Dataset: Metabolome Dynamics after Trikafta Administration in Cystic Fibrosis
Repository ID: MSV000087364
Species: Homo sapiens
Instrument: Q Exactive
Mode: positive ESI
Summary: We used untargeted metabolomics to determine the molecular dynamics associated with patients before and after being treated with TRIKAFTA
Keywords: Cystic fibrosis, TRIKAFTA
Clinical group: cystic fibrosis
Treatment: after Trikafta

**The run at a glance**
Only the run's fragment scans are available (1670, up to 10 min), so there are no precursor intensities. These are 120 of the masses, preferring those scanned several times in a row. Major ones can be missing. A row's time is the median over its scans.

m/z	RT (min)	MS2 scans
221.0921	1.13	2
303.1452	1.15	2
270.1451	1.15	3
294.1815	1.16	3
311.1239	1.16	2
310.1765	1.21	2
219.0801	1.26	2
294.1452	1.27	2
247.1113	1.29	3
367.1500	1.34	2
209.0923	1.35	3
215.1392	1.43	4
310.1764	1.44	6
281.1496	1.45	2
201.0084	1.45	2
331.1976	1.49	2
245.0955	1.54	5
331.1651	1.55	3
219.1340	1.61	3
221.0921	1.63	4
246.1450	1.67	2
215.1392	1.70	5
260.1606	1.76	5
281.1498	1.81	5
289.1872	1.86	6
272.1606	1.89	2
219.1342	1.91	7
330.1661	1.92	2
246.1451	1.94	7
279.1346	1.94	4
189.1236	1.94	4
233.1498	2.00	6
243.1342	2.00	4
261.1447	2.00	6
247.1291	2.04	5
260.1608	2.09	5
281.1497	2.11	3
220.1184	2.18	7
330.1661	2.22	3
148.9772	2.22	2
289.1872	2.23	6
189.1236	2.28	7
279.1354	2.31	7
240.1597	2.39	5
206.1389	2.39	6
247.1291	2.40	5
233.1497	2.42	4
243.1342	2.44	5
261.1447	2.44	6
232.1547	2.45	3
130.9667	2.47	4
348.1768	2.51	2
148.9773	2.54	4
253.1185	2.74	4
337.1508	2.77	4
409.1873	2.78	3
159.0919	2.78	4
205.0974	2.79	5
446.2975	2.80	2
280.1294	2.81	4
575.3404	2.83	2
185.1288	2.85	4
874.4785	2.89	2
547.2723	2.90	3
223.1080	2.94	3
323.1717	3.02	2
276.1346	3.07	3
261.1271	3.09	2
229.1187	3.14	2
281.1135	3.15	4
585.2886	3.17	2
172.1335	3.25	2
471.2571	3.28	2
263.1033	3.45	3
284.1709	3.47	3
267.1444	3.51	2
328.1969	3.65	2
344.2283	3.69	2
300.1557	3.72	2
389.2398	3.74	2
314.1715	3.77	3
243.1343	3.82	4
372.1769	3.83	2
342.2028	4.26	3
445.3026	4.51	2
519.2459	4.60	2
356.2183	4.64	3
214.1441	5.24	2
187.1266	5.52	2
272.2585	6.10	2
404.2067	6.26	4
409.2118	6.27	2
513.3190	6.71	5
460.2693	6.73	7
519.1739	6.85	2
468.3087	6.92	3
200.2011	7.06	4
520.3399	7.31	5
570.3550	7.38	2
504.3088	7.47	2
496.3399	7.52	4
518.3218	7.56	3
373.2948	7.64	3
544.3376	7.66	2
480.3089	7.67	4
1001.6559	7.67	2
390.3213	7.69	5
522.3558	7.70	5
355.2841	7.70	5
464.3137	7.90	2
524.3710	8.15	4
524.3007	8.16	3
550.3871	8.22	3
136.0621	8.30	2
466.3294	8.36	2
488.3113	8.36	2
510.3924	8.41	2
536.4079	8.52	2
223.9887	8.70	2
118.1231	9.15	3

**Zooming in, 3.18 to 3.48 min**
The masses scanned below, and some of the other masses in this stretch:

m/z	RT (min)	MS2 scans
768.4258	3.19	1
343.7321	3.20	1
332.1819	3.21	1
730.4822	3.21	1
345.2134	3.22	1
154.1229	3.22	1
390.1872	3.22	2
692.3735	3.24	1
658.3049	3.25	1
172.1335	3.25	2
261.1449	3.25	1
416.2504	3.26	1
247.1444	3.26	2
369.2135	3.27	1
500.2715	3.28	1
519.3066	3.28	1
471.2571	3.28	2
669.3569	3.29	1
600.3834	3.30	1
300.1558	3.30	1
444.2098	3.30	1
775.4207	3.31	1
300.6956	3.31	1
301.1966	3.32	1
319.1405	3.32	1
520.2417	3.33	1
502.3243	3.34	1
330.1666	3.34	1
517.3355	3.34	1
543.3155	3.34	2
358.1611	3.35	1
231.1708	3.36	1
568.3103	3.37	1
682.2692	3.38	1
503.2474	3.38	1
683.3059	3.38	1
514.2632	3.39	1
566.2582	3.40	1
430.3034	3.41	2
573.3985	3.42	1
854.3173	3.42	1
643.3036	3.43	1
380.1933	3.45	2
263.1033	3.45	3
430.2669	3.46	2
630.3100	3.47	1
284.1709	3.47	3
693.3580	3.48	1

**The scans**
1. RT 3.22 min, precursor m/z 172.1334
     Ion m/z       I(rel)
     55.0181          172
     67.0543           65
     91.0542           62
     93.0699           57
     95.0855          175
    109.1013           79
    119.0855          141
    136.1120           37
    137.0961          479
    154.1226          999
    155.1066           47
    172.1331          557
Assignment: Level 2: gabapentin | C9H17NO2 | [M+H]+ | NCC1(CC(=O)O)CCCCC1 No standard was run, so an isomer is possible. Class: Organic acids and derivatives / Carboxylic acids and derivatives.
Peaks:
- 55.0181 = C3H3O+
- 67.0543 = C5H7+
- 91.0542 = C7H7+
- 93.0699 = C7H9+
- 95.0855 = C7H11+ loss of C2H7NO2
- 109.1013 = C8H13+ loss of CH5NO2
- 119.0855 = C9H11+ loss of 2 H2O + NH3
- 136.1120 = C9H14N+ loss of 2 H2O
- 137.0961 = C9H13O+ loss of H2O + NH3
- 154.1226 = C9H16NO+ loss of H2O
- 155.1066 = C9H15O2+ loss of NH3
- 172.1331 = C9H18NO2+ precursor

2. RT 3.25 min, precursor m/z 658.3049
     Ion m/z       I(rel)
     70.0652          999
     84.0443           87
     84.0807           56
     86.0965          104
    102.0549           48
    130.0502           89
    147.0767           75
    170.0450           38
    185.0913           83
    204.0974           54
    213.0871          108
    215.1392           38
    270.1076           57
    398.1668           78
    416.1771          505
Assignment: Tentatively CC(C)CC(NC(=O)C(N)CCC(=O)O)C(=O)N1CCCC1C(=O)NC(CC(=O)O)C(=O)NCC(=O)NC(CCC(N)=O)C(=O)O or a related isomer (C27H43N7O12, [M+H]+). (p = 0.52). Likely class: Polypeptides.
Candidates for C27H43N7O12 [M+H]+, with the chance of each:
- CC(C)CC(NC(=O)C(N)CCC(=O)O)C(=O)N1CCCC1C(=O)NC(CC(=O)O)C(=O)NCC(=O)NC(CCC(N)=O)C(=O)O (38%)
- CCC(C)C(NC(=O)C(N)CCC(=O)O)C(=O)N1CCCC1C(=O)NC(CC(=O)O)C(=O)NCC(=O)NC(CCC(N)=O)C(=O)O (in silico) (7%)
- none of these (55%)
Peaks:
- 70.0652 = C4H8N+
- 84.0443 = C4H6NO+
- 84.0807 = C5H10N+
- 86.0965 = C5H12N+
- 102.0549 = C4H8NO2+
- 130.0502 = C5H8NO3+
- 147.0767 = C5H11N2O3+
- 185.0913 = C8H13N2O3+
- 204.0974 = C7H14N3O4+
- 213.0871 = C9H13N2O4+
- 270.1076 = C11H16N3O5+

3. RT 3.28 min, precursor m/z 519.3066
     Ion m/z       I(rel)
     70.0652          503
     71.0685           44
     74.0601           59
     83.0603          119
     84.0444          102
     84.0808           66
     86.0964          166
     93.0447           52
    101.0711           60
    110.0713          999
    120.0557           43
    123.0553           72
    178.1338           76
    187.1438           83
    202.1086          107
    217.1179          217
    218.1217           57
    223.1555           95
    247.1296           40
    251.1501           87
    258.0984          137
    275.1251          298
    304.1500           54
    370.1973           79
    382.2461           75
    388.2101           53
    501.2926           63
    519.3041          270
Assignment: Small ions: 123.0553 C6H7N2O+, 110.0713 C5H8N3+, 101.0711 C4H9N2O+, 93.0447 C5H5N2+, 86.0964 C5H12N+, 84.0808 C5H10N+, 84.0444 C4H6NO+, 83.0603 C4H7N2+, 74.0601 C3H8NO+, 70.0652 C4H8N+. Often a marker: 110.0713 (histidine immonium), 86.0964 (leucine or isoleucine immonium), 70.0652 (proline immonium); isomers are possible.

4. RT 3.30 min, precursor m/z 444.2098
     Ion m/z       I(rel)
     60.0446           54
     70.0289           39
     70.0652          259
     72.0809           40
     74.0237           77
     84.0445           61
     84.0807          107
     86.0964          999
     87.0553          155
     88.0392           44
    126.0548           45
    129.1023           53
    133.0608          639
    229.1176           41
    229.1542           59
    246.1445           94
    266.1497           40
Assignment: Likely formula C18H29N5O8 ([M+H]+, ion C18H30N5O8+). (p = 0.84).
Candidates for C18H29N5O8 [M+H]+, with the chance of each:
- CC(C)CC(NC(=O)C(CO)NC(=O)C1CCC(=O)N1)C(=O)NC(CC(N)=O)C(=O)O (in silico) (16%)
- none of these (84%)
Peaks:
- 60.0446 = C2H6NO+
- 70.0652 = C4H8N+
- 74.0237 = C2H4NO2+
- 84.0445 = C4H6NO+
- 84.0807 = C5H10N+
- 86.0964 = C5H12N+
- 87.0553 = C3H7N2O+
- 88.0392 = C3H6NO2+
- 126.0548 = C6H8NO2+
- 129.1023 = C6H13N2O+
- 133.0608 = C4H9N2O3+
- 229.1176 = C10H17N2O4+
- 229.1542 = C11H21N2O3+
- 246.1445 = C10H20N3O4+

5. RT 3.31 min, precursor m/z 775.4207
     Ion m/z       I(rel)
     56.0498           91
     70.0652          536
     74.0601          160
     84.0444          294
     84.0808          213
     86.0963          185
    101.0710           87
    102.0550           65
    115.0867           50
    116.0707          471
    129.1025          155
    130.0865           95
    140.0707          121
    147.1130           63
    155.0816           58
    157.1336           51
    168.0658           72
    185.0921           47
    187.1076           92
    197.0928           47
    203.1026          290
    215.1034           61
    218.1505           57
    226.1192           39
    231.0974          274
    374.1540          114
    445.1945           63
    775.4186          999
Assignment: Small ions: 168.0658 C8H10NO3+, 157.1336 C8H17N2O+, 155.0816 C7H11N2O2+, 147.1130 C6H15N2O2+, 140.0707 C7H10NO2+, 130.0865 C6H12NO2+, 129.1025 C6H13N2O+, 116.0707 C5H10NO2+, 115.0867 C5H11N2O+, 102.0550 C4H8NO2+, 101.0710 C4H9N2O+, 86.0963 C5H12N+, 84.0808 C5H10N+, 84.0444 C4H6NO+, 74.0601 C3H8NO+, 70.0652 C4H8N+, 56.0498 C3H6N+. Often a marker: 86.0963 (leucine or isoleucine immonium), 84.0808 (lysine or pipecolate immonium), 84.0444 (glutamate or glutamine fragment); isomers are possible.

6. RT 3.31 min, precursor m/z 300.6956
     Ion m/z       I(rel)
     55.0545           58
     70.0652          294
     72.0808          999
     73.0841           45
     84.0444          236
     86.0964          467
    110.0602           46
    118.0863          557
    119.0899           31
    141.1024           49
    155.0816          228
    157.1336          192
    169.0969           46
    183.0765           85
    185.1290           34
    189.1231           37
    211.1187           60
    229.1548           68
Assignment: Small ions: 86.0964 C5H12N+, 84.0444 C4H6NO+, 72.0808 C4H10N+, 70.0652 C4H8N+, 55.0545 C4H7+. Often a marker: 86.0964 (leucine or isoleucine immonium), 84.0444 (glutamate or glutamine fragment), 70.0652 (proline immonium); isomers are possible.

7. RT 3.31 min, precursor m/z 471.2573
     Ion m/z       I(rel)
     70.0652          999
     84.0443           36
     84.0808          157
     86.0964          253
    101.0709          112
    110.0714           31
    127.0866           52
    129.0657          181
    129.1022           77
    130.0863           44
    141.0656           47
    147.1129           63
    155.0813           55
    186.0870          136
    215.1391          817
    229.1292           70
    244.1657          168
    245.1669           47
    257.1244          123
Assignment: Composition C20H35N6O7+; not identified further. (p = 0.94). Likely class: Polypeptides. This scan alone may not settle the call.
Peaks:
- 70.0652 = C4H8N+
- 84.0808 = C5H10N+
- 86.0964 = C5H12N+
- 101.0709 = C4H9N2O+
- 127.0866 = C6H11N2O+
- 129.0657 = C5H9N2O2+
- 129.1022 = C6H13N2O+
- 130.0863 = C6H12NO2+
- 141.0656 = C6H9N2O2+
- 147.1129 = C6H15N2O2+
- 155.0813 = C7H11N2O2+
- 186.0870 = C7H12N3O3+
- 215.1391 = C10H19N2O3+
- 229.1292 = C9H17N4O3+
- 244.1657 = C11H22N3O3+
- 257.1244 = C10H17N4O4+

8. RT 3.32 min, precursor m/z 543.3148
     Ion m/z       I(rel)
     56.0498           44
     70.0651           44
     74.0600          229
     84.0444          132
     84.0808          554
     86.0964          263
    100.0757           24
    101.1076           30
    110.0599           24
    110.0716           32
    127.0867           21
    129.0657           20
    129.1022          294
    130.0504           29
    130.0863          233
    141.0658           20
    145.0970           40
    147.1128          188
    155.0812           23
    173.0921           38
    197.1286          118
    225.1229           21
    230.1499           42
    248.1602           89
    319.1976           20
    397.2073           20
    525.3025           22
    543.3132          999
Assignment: Likely formula C24H42N6O8 ([M+H]+, ion C24H43N6O8+). (p = 0.80).
Candidates for C24H42N6O8 [M+H]+, with the chance of each:
- CC(C)CC(NC(=O)C1CCC(=O)N1)C(=O)NC(C)C(=O)NC(C(=O)NC(CCCCN)C(=O)O)C(C)O (in silico) (11%)
- none of these (89%)
Peaks:
- 56.0498 = C3H6N+
- 70.0651 = C4H8N+
- 74.0600 = C3H8NO+
- 84.0444 = C4H6NO+
- 84.0808 = C5H10N+
- 86.0964 = C5H12N+
- 100.0757 = C5H10NO+
- 101.1076 = C5H13N2+
- 110.0599 = C6H8NO+
- 110.0716 = C5H8N3+
- 129.1022 = C6H13N2O+
- 130.0504 = C5H8NO3+
- 130.0863 = C6H12NO2+
- 145.0970 = C6H13N2O2+
- 147.1128 = C6H15N2O2+
- 155.0812 = C7H11N2O2+
- 173.0921 = C7H13N2O3+
- 197.1286 = C10H17N2O2+
- 230.1499 = C10H20N3O3+
- 248.1602 = C10H22N3O4+
- 525.3025 = C24H41N6O7+ loss of H2O
- 543.3132 = C24H43N6O8+ precursor

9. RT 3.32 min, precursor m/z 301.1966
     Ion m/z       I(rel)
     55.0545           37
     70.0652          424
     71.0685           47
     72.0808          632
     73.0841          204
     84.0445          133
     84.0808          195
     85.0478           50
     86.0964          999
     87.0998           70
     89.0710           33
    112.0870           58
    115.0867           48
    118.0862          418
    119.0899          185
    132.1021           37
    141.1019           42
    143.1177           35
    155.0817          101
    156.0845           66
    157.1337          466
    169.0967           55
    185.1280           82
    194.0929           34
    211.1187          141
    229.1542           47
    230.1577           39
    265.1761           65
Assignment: Small ions: 155.0817 C7H11N2O2+, 112.0870 C5H10N3+, 86.0964 C5H12N+, 84.0808 C5H10N+, 84.0445 C4H6NO+, 72.0808 C4H10N+, 70.0652 C4H8N+. Often a marker: 86.0964 (leucine or isoleucine immonium), 84.0808 (lysine or pipecolate immonium), 70.0652 (proline immonium); isomers are possible.

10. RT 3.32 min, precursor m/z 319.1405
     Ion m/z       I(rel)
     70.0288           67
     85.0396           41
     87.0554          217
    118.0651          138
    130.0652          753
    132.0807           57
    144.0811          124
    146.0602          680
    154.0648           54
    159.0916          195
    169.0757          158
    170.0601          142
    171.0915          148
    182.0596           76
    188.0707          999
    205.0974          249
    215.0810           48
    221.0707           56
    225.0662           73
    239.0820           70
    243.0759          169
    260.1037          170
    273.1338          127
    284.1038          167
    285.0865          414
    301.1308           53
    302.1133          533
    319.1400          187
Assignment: [M+H]+ of C15H18N4O4; probably Asn-Trp, NC(=O)CC(N)C(=O)NC(Cc1c[nH]c2ccccc12)C(=O)O or a near isomer. (p = 0.71). Likely class: Carboxylic acids and derivatives.
Peaks:
- 70.0288 = C3H4NO+
- 85.0396 = C3H5N2O+
- 87.0554 = C3H7N2O+
- 118.0651 = C8H8N+
- 130.0652 = C9H8N+
- 132.0807 = C9H10N+
- 144.0811 = C10H10N+
- 146.0602 = C9H8NO+
- 154.0648 = C11H8N+
- 159.0916 = C10H11N2+
- 169.0757 = C11H9N2+
- 170.0601 = C11H8NO+
- 171.0915 = C11H11N2+
- 182.0596 = C12H8NO+
- 188.0707 = C11H10NO2+
- 205.0974 = C11H13N2O2+
- 215.0810 = C12H11N2O2+
- 221.0707 = C14H9N2O+
- 225.0662 = C13H9N2O2+
- 239.0820 = C14H11N2O2+
- 243.0759 = C13H11N2O3+ loss of C2H8N2O
- 260.1037 = C13H14N3O3+ loss of C2H5NO
- 273.1338 = C14H17N4O2+ loss of CH2O2
- 284.1038 = C15H14N3O3+ loss of H2O + NH3
- 302.1133 = C15H16N3O4+ loss of NH3
- 319.1400 = C15H19N4O4+ precursor

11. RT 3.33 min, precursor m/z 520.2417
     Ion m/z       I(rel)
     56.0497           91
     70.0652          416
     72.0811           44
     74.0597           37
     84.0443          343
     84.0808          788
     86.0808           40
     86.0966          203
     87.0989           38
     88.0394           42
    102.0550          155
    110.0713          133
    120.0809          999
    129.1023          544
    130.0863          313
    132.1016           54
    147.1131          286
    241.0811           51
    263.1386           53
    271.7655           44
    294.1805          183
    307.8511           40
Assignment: Small ions: 147.1131 C6H15N2O2+, 132.1016 C6H14NO2+, 130.0863 C6H12NO2+, 129.1023 C6H13N2O+, 120.0809 C8H10N+, 110.0713 C5H8N3+, 102.0550 C4H8NO2+, 86.0966 C5H12N+, 84.0808 C5H10N+, 84.0443 C4H6NO+, 70.0652 C4H8N+, 56.0497 C3H6N+. Often a marker: 120.0809 (phenylalanine immonium), 86.0966 (leucine or isoleucine immonium), 84.0808 (lysine or pipecolate immonium); isomers are possible.

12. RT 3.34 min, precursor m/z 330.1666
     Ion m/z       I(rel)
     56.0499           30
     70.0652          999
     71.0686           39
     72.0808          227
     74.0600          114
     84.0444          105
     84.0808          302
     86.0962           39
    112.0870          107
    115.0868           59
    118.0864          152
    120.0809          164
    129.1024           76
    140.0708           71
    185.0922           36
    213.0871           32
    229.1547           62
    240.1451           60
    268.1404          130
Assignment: Ion formula probably C14H24N3O6+. (p = 0.54).
Peaks:
- 70.0652 = C4H8N+
- 72.0808 = C4H10N+
- 74.0600 = C3H8NO+
- 84.0444 = C4H6NO+
- 84.0808 = C5H10N+
- 112.0870 = C5H10N3+
- 115.0868 = C5H11N2O+
- 118.0864 = C5H12NO2+
- 120.0809 = C8H10N+
- 129.1024 = C6H13N2O+
- 140.0708 = C7H10NO2+
- 229.1547 = C11H21N2O3+

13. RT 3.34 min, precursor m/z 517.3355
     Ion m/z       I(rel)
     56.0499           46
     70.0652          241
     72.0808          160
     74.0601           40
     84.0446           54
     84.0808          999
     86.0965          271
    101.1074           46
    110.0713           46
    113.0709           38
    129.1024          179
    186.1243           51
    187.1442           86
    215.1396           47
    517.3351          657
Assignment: Ion formula probably C23H45N6O7+. (p = 0.75).
Peaks:
- 56.0499 = C3H6N+
- 70.0652 = C4H8N+
- 72.0808 = C4H10N+
- 74.0601 = C3H8NO+
- 84.0446 = C4H6NO+
- 84.0808 = C5H10N+
- 86.0965 = C5H12N+
- 101.1074 = C5H13N2+
- 110.0713 = C5H8N3+
- 129.1024 = C6H13N2O+
- 186.1243 = C8H16N3O2+
- 187.1442 = C9H19N2O2+
- 215.1396 = C10H19N2O3+
- 517.3351 = C23H45N6O7+ precursor

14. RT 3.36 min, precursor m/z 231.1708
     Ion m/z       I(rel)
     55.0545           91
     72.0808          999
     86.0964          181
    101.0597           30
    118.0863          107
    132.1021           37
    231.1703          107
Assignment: Likely formula C11H22N2O3 ([M+H]+, ion C11H23N2O3+). (p = 1.00). Likely class: Carboxylic acids and derivatives.
Candidates for C11H22N2O3 [M+H]+, with the chance of each:
- Valylleucine, CC(C)CC(NC(=O)C(N)C(C)C)C(=O)O (8%)
- ValylIsoleucine, CCC(C)C(NC(=O)C(N)C(C)C)C(=O)O (5%)
- none of these (87%)
Peaks:
- 55.0545 = C4H7+
- 72.0808 = C4H10N+
- 86.0964 = C5H12N+
- 118.0863 = C5H12NO2+
- 231.1703 = C11H23N2O3+ precursor

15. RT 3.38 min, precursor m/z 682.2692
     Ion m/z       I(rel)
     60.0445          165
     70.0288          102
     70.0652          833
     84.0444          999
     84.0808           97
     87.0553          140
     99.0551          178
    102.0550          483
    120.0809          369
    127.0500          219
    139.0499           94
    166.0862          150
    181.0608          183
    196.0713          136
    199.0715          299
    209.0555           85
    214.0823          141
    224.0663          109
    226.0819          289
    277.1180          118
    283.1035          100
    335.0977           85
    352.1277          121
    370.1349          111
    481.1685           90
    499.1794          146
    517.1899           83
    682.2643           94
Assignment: Small ions: 139.0499 C6H7N2O2+, 127.0500 C5H7N2O2+, 120.0809 C8H10N+, 102.0550 C4H8NO2+, 99.0551 C4H7N2O+, 87.0553 C3H7N2O+, 84.0808 C5H10N+, 84.0444 C4H6NO+, 70.0652 C4H8N+, 70.0288 C3H4NO+, 60.0445 C2H6NO+. Often a marker: 120.0809 (phenylalanine immonium), 84.0444 (glutamate or glutamine fragment), 70.0652 (proline immonium); isomers are possible.

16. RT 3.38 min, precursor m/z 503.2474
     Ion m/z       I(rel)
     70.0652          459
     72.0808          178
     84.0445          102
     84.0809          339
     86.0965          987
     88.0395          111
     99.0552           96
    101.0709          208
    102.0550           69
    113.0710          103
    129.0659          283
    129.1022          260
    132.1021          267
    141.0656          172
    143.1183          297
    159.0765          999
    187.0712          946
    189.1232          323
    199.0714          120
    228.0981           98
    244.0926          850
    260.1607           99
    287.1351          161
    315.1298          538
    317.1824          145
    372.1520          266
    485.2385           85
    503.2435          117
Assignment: Likely formula C20H34N6O9 ([M+H]+, ion C20H35N6O9+). (p = 0.78).
Peaks:
- 70.0652 = C4H8N+
- 72.0808 = C4H10N+
- 84.0445 = C4H6NO+
- 84.0809 = C5H10N+
- 86.0965 = C5H12N+
- 88.0395 = C3H6NO2+
- 99.0552 = C4H7N2O+
- 101.0709 = C4H9N2O+
- 102.0550 = C4H8NO2+
- 113.0710 = C5H9N2O+
- 129.0659 = C5H9N2O2+
- 129.1022 = C6H13N2O+
- 132.1021 = C6H14NO2+
- 141.0656 = C6H9N2O2+
- 143.1183 = C7H15N2O+
- 159.0765 = C6H11N2O3+
- 187.0712 = C7H11N2O4+
- 189.1232 = C8H17N2O3+
- 199.0714 = C8H11N2O4+
- 228.0981 = C9H14N3O4+
- 244.0926 = C9H14N3O5+
- 260.1607 = C11H22N3O4+
- 287.1351 = C11H19N4O5+
- 315.1298 = C12H19N4O6+
- 317.1824 = C13H25N4O5+
- 372.1520 = C14H22N5O7+
- 503.2435 = C20H35N6O9+ precursor

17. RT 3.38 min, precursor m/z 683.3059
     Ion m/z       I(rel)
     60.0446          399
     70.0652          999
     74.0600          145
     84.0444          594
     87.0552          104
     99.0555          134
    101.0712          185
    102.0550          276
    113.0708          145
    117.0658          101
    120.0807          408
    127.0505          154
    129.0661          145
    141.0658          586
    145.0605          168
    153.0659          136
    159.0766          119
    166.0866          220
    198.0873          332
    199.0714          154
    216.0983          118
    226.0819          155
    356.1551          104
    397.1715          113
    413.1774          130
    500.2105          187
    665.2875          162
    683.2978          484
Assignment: Small ions: 166.0866 C9H12NO2+, 159.0766 C6H11N2O3+, 153.0659 C7H9N2O2+, 145.0605 C5H9N2O3+, 141.0658 C6H9N2O2+, 129.0661 C5H9N2O2+, 127.0505 C5H7N2O2+, 120.0807 C8H10N+, 117.0658 C4H9N2O2+, 113.0708 C5H9N2O+, 102.0550 C4H8NO2+, 101.0712 C4H9N2O+, 99.0555 C4H7N2O+, 87.0552 C3H7N2O+, 84.0444 C4H6NO+, 74.0600 C3H8NO+, 70.0652 C4H8N+, 60.0446 C2H6NO+. Often a marker: 120.0807 (phenylalanine immonium), 84.0444 (glutamate or glutamine fragment), 70.0652 (proline immonium); isomers are possible.

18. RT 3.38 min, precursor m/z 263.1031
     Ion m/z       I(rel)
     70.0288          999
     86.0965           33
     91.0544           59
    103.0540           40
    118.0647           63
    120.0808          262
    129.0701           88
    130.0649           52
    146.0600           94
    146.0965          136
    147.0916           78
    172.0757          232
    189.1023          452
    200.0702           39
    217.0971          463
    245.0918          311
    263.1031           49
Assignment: Likely formula C13H14N2O4 ([M+H]+, ion C13H15N2O4+). (p = 0.97). Likely class: Carboxylic acids and derivatives.
Candidates for C13H14N2O4 [M+H]+, with the chance of each:
- O=C(O)CC1NC(=O)C(Cc2ccccc2)NC1=O (24%)
- 2-(3-amino-2,5-dioxopyrrolidin-1-yl)-3-phenylpropanoic acid, NC1CC(=O)N(C(Cc2ccccc2)C(=O)O)C1=O (4%)
- 6-amino-3-benzyl-1,4-oxazocane-2,5,8-trione, NC1CC(=O)OC(=O)C(Cc2ccccc2)NC1=O (4%)
- 5-benzyl-1-methyl-3,6-dioxopiperazine-2-carboxylic acid, CN1C(=O)C(Cc2ccccc2)NC(=O)C1C(=O)O (4%)
- none of these (64%)
Peaks:
- 70.0288 = C3H4NO+
- 91.0544 = C7H7+
- 103.0540 = C8H7+
- 118.0647 = C8H8N+
- 120.0808 = C8H10N+
- 129.0701 = C10H9+
- 130.0649 = C9H8N+
- 146.0600 = C9H8NO+
- 146.0965 = C10H12N+
- 147.0916 = C9H11N2+
- 172.0757 = C11H10NO+ loss of C2H5NO3
- 189.1023 = C11H13N2O+ loss of C2H2O3
- 217.0971 = C12H13N2O2+ loss of CH2O2
- 245.0918 = C13H13N2O3+ loss of H2O
- 263.1031 = C13H15N2O4+ precursor

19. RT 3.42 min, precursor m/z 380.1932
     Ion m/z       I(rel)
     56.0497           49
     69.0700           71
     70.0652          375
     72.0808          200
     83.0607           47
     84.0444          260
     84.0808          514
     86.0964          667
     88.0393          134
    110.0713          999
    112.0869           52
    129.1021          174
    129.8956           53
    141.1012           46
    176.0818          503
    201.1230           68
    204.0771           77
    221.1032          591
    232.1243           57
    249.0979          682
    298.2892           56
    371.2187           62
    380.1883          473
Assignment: Level 3: related to the [M+H]+ ion of Pglu-his-pro, O=C1CCC(C(=O)NC(Cc2cnc[nH]2)C(=O)N2CCCC2C(=O)O)N1, with +CH4 (+16.0313 Da). So [M+H]+ of C17H25N5O5. The link is tentative.
Peaks:
- 56.0497 = C3H6N+
- 70.0652 = C4H8N+
- 72.0808 = C4H10N+
- 83.0607 = C4H7N2+
- 84.0444 = C4H6NO+
- 84.0808 = C5H10N+
- 86.0964 = C5H12N+
- 110.0713 = C5H8N3+
- 176.0818 = C9H10N3O+
- 204.0771 = C10H10N3O2+
- 221.1032 = C10H13N4O2+
- 249.0979 = C11H13N4O3+

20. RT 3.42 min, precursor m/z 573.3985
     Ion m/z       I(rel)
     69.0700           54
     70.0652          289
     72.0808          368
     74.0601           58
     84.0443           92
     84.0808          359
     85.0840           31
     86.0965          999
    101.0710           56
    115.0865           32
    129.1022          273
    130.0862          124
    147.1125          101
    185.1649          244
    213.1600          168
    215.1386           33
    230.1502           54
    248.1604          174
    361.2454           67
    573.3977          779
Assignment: Likely formula C27H52N6O7 ([M+H]+, ion C27H53N6O7+). (p = 0.88).
Peaks:
- 69.0700 = C5H9+
- 70.0652 = C4H8N+
- 72.0808 = C4H10N+
- 74.0601 = C3H8NO+
- 84.0443 = C4H6NO+
- 84.0808 = C5H10N+
- 86.0965 = C5H12N+
- 101.0710 = C4H9N2O+
- 129.1022 = C6H13N2O+
- 130.0862 = C6H12NO2+
- 147.1125 = C6H15N2O2+
- 185.1649 = C10H21N2O+
- 213.1600 = C11H21N2O2+
- 230.1502 = C10H20N3O3+
- 248.1604 = C10H22N3O4+
- 361.2454 = C16H33N4O5+
- 573.3977 = C27H53N6O7+ precursor

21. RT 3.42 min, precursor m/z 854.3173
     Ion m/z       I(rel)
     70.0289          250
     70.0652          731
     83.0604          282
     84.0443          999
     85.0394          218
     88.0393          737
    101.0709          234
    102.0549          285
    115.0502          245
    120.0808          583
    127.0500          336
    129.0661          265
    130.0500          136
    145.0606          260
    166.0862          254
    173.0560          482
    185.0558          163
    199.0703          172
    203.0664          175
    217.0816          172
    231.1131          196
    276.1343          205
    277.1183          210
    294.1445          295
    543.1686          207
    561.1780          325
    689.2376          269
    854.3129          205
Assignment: Likely formula C34H47N9O17 ([M+H]+, ion C34H48N9O17+). (p = 0.79).
Peaks:
- 70.0289 = C3H4NO+
- 70.0652 = C4H8N+
- 83.0604 = C4H7N2+
- 84.0443 = C4H6NO+
- 85.0394 = C3H5N2O+
- 88.0393 = C3H6NO2+
- 101.0709 = C4H9N2O+
- 102.0549 = C4H8NO2+
- 115.0502 = C4H7N2O2+
- 120.0808 = C8H10N+
- 127.0500 = C5H7N2O2+
- 129.0661 = C5H9N2O2+
- 130.0500 = C5H8NO3+
- 145.0606 = C5H9N2O3+
- 166.0862 = C9H12NO2+
- 173.0560 = C6H9N2O4+
- 185.0558 = C7H9N2O4+
- 199.0703 = C6H9N5O3+•
- 203.0664 = C7H11N2O5+
- 217.0816 = C8H13N2O5+
- 231.1131 = C13H15N2O2+
- 276.1343 = C14H18N3O3+
- 277.1183 = C14H17N2O4+
- 294.1445 = C14H20N3O4+
- 854.3129 = C34H48N9O17+ precursor

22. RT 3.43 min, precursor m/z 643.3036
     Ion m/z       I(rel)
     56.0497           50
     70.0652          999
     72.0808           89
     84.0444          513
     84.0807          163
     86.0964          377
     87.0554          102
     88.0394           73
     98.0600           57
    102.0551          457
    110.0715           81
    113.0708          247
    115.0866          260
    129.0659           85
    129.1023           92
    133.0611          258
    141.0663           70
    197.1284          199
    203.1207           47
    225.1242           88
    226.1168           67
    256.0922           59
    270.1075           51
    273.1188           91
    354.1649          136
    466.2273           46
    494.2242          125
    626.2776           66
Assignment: Tentative formulas, best first: C25H47N4O15+, score 0.85. Assuming C25H47N4O15+: fragments: 626.2776 C25H44N3O15+, 494.2242 C21H36NO12+, 466.2273 C20H36NO11+, 270.1075 C11H16N3O5+, 256.0922 C10H14N3O5+, 225.1242 C11H17N2O3+, 197.1284 C10H17N2O2+, 141.0663 C6H9N2O2+, 133.0611 C4H9N2O3+, 129.1023 C6H13N2O+, 129.0659 C5H9N2O2+, 115.0866 C5H11N2O+, 113.0708 C5H9N2O+, 110.0715 C5H8N3+, 102.0551 C4H8NO2+, 98.0600 C5H8NO+, 88.0394 C3H6NO2+, 87.0554 C3H7N2O+, 86.0964 C5H12N+, 84.0807 C5H10N+, 84.0444 C4H6NO+, 72.0808 C4H10N+, 70.0652 C4H8N+, 56.0497 C3H6N+.

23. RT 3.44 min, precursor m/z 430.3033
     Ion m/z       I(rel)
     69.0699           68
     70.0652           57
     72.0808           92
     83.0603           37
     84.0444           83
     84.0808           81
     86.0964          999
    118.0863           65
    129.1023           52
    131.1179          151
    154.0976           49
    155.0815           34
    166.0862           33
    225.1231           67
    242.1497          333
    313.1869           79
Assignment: Likely formula C20H39N5O5 ([M+H]+, ion C20H40N5O5+). This scan alone may not settle the call. (p = 0.92).
Peaks:
- 69.0699 = C5H9+
- 70.0652 = C4H8N+
- 72.0808 = C4H10N+
- 84.0444 = C4H6NO+
- 84.0808 = C5H10N+
- 86.0964 = C5H12N+
- 118.0863 = C5H12NO2+
- 129.1023 = C6H13N2O+
- 131.1179 = C6H15N2O+
- 154.0976 = C7H12N3O+
- 225.1231 = C11H17N2O3+
- 242.1497 = C11H20N3O3+
- 313.1869 = C14H25N4O4+

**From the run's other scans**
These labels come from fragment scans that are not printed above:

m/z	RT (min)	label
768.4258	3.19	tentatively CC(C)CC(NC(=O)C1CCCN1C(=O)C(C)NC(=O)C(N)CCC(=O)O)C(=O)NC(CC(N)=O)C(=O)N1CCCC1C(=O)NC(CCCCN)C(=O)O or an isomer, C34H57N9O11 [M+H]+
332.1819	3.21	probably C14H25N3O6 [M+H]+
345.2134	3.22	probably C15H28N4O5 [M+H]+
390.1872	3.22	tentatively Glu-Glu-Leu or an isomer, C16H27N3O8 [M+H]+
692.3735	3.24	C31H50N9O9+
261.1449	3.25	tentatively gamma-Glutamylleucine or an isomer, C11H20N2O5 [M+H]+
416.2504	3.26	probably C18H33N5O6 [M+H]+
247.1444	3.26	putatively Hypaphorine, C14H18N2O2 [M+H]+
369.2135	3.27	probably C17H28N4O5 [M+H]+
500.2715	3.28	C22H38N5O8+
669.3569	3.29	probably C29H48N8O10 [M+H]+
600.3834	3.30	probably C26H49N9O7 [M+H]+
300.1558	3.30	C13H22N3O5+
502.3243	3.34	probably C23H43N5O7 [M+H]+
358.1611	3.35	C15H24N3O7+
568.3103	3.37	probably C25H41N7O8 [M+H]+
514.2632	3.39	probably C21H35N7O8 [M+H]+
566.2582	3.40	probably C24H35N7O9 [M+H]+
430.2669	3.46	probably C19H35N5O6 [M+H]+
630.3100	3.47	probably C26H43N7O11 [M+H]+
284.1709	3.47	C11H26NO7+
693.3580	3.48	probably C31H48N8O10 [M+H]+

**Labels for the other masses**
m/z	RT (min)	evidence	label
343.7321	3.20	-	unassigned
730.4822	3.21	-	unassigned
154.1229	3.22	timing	probably [M+H-H2O]+ of the molecule that gives 172.1335 (putatively gabapentin)
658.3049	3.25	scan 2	tentatively CC(C)CC(NC(=O)C(N)CCC(=O)O)C(=O)N1CCCC1C(=O)NC(CC(=O)O)C(=O)NCC(=O)NC(CCC(N)=O)C(=O)O or an isomer, C27H43N7O12 [M+H]+
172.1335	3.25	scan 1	putatively gabapentin, C9H17NO2 [M+H]+
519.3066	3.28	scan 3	unassigned
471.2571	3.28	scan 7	probably C20H35N6O7+
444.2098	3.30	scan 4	probably C18H29N5O8 [M+H]+
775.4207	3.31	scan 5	unassigned
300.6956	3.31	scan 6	unassigned
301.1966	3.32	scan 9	unassigned
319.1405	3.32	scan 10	likely Asn-Trp or an isomer, C15H18N4O4 [M+H]+
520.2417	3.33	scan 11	unassigned
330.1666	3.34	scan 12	tentatively C14H24N3O6+
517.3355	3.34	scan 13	tentatively C23H45N6O7+
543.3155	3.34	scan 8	probably C24H42N6O8 [M+H]+
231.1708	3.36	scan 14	probably C11H22N2O3 [M+H]+
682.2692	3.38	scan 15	unassigned
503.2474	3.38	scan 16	probably C20H34N6O9 [M+H]+
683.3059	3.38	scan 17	unassigned
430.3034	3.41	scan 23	probably C20H39N5O5 [M+H]+
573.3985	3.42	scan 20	probably C27H52N6O7 [M+H]+
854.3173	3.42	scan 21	probably C34H47N9O17 [M+H]+
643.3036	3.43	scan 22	unassigned
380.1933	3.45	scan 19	probably C17H25N5O5 [M+H]+
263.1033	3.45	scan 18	probably C13H14N2O4 [M+H]+

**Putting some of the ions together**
- At 3.25 min, 2 masses probably come from one molecule, putatively gabapentin (C9H17NO2): 172.1335 [M+H]+ and 154.1229 [M+H-H2O]+.